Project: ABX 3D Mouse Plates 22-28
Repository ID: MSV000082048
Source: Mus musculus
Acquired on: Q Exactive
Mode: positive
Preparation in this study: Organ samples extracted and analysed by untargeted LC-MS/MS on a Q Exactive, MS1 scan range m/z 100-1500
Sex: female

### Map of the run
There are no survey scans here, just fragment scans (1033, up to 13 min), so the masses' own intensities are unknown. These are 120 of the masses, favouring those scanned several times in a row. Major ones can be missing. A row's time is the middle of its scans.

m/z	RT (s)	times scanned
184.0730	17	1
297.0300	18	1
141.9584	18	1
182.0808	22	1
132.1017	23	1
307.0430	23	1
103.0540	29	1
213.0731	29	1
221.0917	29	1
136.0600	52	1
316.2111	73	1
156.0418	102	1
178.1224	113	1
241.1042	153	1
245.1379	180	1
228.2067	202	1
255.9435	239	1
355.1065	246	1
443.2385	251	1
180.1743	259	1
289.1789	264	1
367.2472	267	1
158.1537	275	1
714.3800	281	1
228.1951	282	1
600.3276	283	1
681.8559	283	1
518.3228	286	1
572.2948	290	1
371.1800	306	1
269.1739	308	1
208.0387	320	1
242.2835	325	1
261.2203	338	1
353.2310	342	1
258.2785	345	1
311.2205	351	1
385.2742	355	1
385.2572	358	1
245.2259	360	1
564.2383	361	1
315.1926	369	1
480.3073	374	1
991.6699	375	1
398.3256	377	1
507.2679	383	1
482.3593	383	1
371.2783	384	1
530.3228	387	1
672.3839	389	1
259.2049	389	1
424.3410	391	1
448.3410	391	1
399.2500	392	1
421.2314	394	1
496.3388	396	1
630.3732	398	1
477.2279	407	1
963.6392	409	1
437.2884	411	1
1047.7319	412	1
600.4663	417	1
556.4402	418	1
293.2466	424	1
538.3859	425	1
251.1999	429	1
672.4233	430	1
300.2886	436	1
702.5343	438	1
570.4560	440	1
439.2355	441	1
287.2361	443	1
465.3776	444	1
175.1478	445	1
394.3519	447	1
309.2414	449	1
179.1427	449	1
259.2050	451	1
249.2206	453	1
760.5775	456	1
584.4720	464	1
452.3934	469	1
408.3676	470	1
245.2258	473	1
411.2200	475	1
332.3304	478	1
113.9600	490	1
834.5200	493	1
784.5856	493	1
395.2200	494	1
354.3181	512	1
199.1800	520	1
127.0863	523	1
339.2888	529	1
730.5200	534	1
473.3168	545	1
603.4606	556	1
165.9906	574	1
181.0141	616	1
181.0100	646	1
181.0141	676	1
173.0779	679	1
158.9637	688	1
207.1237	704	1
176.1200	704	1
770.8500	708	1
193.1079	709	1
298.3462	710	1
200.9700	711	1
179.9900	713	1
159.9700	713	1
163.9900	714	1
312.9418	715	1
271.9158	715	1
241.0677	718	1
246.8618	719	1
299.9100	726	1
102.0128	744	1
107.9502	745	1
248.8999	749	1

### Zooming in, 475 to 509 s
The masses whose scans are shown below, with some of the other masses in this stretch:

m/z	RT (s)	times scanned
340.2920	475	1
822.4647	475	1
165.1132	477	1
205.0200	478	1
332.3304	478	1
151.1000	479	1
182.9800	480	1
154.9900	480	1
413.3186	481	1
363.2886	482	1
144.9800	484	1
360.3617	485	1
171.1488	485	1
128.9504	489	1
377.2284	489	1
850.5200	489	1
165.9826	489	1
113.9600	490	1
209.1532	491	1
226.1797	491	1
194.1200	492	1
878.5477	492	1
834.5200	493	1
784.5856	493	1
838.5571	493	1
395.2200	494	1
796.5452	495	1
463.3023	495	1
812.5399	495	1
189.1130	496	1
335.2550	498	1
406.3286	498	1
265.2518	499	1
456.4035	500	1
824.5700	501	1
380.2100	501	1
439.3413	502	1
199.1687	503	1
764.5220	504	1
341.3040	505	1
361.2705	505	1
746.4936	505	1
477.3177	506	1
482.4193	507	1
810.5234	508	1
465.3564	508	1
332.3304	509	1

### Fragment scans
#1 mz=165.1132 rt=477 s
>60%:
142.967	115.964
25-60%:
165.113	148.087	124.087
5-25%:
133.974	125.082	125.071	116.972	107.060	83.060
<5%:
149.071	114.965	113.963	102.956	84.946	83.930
Best ion formula, uncertain: C8H13N4+. Much of the strong signal is not assigned to this ion.

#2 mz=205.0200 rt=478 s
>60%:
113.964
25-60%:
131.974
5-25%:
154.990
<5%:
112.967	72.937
Likely inorganic or metal-containing ion.

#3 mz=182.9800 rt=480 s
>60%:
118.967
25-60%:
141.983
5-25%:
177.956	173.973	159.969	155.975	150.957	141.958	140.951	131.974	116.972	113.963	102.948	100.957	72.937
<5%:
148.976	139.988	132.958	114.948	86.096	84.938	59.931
Likely inorganic or metal-containing ion.

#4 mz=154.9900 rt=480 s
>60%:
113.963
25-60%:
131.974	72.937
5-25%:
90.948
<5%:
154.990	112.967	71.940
Likely inorganic or metal-containing ion.

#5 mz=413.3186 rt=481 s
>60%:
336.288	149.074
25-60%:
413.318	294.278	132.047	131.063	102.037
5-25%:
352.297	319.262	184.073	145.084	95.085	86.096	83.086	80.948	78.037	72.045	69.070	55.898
Likely formula C23H44N2O2S ([M+H]+, ion C23H45N2O2S+).
Assigned peaks:
  69.070 C5H9+
  72.045 C3H6NO+
  78.037 C2H8NS+
  83.086 C6H11+
  86.096 C5H12N+
  95.085 C7H11+
  102.037 C4H8NS+
  131.063 C5H11N2S+
  132.047 C5H10NOS+
  149.074 C5H13N2OS+
  294.278 C19H36NO+
  319.262 C21H35O2+
  336.288 C21H38NO2+ loss of C2H7NS
  413.318 C23H45N2O2S+ precursor
Chance of each structure for C23H44N2O2S [M+H]+:
  CCCCCCCCC=CCCCCCCCC(=O)NCCC(=O)NCCS (in silico): 18%
  none of these: 82%

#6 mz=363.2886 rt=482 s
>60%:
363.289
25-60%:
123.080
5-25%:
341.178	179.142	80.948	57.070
Best ion formula, uncertain: C23H39O3+.
Assigned peaks:
  57.070 C4H9+
  123.080 C8H11O+
  179.142 C12H19O+
  363.289 C23H39O3+ precursor
Chance of each structure for C23H38O3 [M+H]+:
  ethyl 3-dodecoxy-4,5-dimethylbenzoate, CCCCCCCCCCCCOc1cc(C(=O)OCC)cc(C)c1C: 12%
  tetradecyl 4-methoxy-3-methylbenzoate, CCCCCCCCCCCCCCOC(=O)c1ccc(OC)c(C)c1: 5%
  methyl 11-(3,4-dimethyl-5-pentylfuran-2-yl)undec-10-enoate, CCCCCc1oc(C=CCCCCCCCCC(=O)OC)c(C)c1C: 5%
  none of these: 78%

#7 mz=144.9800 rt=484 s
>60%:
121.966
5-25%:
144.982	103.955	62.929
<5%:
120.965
Likely inorganic or metal-containing ion.

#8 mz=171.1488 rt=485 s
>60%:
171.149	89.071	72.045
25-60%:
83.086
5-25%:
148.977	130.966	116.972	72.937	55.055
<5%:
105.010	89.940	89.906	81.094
[M+H]+ of C9H18N2O; best candidate, uncertain: 3-Cyclohexyl-1,1-dimethylurea, CN(C)C(=O)NC1CCCCC1.
Assigned peaks:
  55.055 C4H7+
  72.045 C3H6NO+ loss of C6H13N
  83.086 C6H11+ loss of C3H8N2O
  89.071 C3H9N2O+ loss of C6H10
  171.149 C9H19N2O+ precursor
Chance of each structure for C9H18N2O [M+H]+:
  3-Cyclohexyl-1,1-dimethylurea, CN(C)C(=O)NC1CCCCC1: 58%
  none of these: 42%

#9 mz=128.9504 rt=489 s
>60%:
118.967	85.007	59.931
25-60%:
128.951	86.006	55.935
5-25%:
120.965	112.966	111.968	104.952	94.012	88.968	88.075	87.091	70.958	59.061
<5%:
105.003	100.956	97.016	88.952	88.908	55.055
Likely inorganic or metal-containing ion.

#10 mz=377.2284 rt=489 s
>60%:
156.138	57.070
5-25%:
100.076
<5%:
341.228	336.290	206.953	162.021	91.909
By mass alone: 156.138 C9H18NO+, 100.076 C5H10NO+, 57.070 C4H9+. Formula candidates: C17H33N2O7+ 0.10.

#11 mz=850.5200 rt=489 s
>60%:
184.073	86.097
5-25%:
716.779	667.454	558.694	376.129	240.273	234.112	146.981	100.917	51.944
Best ion formula, uncertain: C44H78NNaO11P+.
Assigned peaks:
  86.097 C5H12N+
  146.981 C2H5NaO4P+
  234.112 C13H16NO3+

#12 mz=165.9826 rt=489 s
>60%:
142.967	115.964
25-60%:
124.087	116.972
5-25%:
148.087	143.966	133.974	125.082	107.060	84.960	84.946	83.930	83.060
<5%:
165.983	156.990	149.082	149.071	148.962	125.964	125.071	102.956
Likely inorganic or metal-containing ion.

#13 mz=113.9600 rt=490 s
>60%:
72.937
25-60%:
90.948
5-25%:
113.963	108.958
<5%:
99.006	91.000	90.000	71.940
Likely inorganic or metal-containing ion.

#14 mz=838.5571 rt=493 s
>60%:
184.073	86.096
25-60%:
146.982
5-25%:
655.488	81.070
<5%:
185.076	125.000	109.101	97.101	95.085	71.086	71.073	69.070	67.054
The ion is C46H81NO10P+. Class: Glycerophospholipids.
Assigned peaks:
  81.070 C6H9+
  86.096 C5H12N+
  95.085 C7H11+
  97.101 C7H13+
  184.073 C5H15NO4P+
  655.488 C34H72O9P+

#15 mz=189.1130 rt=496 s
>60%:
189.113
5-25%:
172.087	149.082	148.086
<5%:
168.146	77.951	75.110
The ion is C10H13N4+.
Assigned peaks:
  148.086 C8H10N3+ loss of C2H3N
  149.082 C7H9N4+ loss of C3H4
  172.087 C10H10N3+ loss of NH3
  189.113 C10H13N4+ precursor

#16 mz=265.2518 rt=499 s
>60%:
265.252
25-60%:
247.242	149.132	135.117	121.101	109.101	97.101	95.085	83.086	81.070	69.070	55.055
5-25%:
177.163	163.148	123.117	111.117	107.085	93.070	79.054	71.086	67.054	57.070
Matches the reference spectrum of FA 18:1: C18H34O2, ion [M+H-H2O]+.
Assigned peaks:
  55.055 C4H7+
  57.070 C4H9+
  67.054 C5H7+
  69.070 C5H9+
  71.086 C5H11+
  79.054 C6H7+
  81.070 C6H9+
  83.086 C6H11+
  93.070 C7H9+
  95.085 C7H11+
  97.101 C7H13+
  107.085 C8H11+
  109.101 C8H13+
  111.117 C8H15+
  121.101 C9H13+
  123.117 C9H15+
  135.117 C10H15+
  149.132 C11H17+
  163.148 C12H19+
  177.163 C13H21+ loss of C5H12O
  247.242 C18H31+ loss of H2O
  265.252 C18H33O+ precursor

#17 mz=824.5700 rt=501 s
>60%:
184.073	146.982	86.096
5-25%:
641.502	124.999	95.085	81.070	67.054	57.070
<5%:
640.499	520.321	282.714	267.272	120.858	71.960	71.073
By mass alone: 95.085 C7H11+, 86.096 C5H12N+, 81.070 C6H9+, 67.054 C5H7+, 57.070 C4H9+.

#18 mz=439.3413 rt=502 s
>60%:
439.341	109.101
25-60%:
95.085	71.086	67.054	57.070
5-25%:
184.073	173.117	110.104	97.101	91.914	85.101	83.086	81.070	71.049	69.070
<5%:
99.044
Best ion formula, uncertain: C26H47O5+.
Assigned peaks:
  57.070 C4H9+
  67.054 C5H7+
  69.070 C5H9+
  71.049 C4H7O+
  71.086 C5H11+
  81.070 C6H9+
  83.086 C6H11+
  85.101 C6H13+
  95.085 C7H11+
  97.101 C7H13+
  109.101 C8H13+
  173.117 C9H17O3+
  439.341 C26H47O5+ precursor

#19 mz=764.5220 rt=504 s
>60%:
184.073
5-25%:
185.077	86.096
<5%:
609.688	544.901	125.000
The ion is C43H75NO8P+.
Assigned peaks:
  86.096 C5H12N+
  184.073 C5H15NO4P+

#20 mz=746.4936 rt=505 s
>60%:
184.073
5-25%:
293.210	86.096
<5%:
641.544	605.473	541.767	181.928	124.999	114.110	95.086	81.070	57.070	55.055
Likely formula C39H72NO10P ([M+H]+, ion C39H73NO10P+).
Assigned peaks:
  57.070 C4H9+
  86.096 C5H12N+
  184.073 C5H15NO4P+
  293.210 C18H29O3+

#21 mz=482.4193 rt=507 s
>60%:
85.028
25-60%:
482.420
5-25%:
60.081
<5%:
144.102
The ion is C29H56NO4+.
Assigned peaks:
  60.081 C3H10N+
  85.028 C4H5O2+
  482.420 C29H56NO4+ precursor

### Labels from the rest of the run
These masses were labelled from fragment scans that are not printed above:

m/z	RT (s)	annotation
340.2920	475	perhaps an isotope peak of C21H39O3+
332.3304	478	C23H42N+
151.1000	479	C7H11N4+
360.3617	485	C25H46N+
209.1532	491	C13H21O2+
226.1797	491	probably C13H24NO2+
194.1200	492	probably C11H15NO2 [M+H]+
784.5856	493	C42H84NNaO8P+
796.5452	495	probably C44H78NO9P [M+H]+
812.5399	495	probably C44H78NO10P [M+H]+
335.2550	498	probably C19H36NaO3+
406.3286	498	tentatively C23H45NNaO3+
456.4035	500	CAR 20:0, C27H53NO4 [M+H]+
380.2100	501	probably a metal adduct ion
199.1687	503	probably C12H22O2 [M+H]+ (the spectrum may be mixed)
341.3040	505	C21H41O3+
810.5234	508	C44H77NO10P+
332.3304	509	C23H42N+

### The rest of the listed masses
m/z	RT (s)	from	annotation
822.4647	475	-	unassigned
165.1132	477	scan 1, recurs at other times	tentatively C8H13N4+ (the spectrum may be mixed) (perhaps background, or a peak's tail)
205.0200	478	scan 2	probably an inorganic or metal-containing ion
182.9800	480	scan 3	probably an inorganic or metal-containing ion
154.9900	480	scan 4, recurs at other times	probably an inorganic or metal-containing ion (perhaps background, or a peak's tail)
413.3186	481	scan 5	probably C23H44N2O2S [M+H]+
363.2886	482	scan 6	tentatively C23H39O3+
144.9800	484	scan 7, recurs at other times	probably an inorganic or metal-containing ion (perhaps background, or a peak's tail)
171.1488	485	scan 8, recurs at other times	tentatively 3-Cyclohexyl-1,1-dimethylurea, C9H18N2O [M+H]+ (perhaps background, or a peak's tail)
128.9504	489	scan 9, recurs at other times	probably an inorganic or metal-containing ion (perhaps background, or a peak's tail)
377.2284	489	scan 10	unassigned
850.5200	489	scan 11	tentatively C44H78NNaO11P+
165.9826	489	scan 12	probably an inorganic or metal-containing ion
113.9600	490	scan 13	probably an inorganic or metal-containing ion
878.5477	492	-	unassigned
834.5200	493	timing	probably [M+Na]+ of the molecule that gives 812.5399 (C44H78NO10P)
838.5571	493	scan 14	C46H81NO10P+
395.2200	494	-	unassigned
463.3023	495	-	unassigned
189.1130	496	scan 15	C10H13N4+
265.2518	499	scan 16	putatively FA 18:1, C18H34O2 [M+H-H2O]+
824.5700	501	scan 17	unassigned
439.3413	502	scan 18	tentatively C26H47O5+
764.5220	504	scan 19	C43H75NO8P+
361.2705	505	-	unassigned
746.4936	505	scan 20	probably C39H72NO10P [M+H]+
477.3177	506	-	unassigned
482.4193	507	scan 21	C29H56NO4+
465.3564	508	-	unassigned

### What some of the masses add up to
- At 495 s, 2 masses probably come from one molecule, C44H78NO10P: 812.5399 [M+H]+ and 834.5200 [M+Na]+.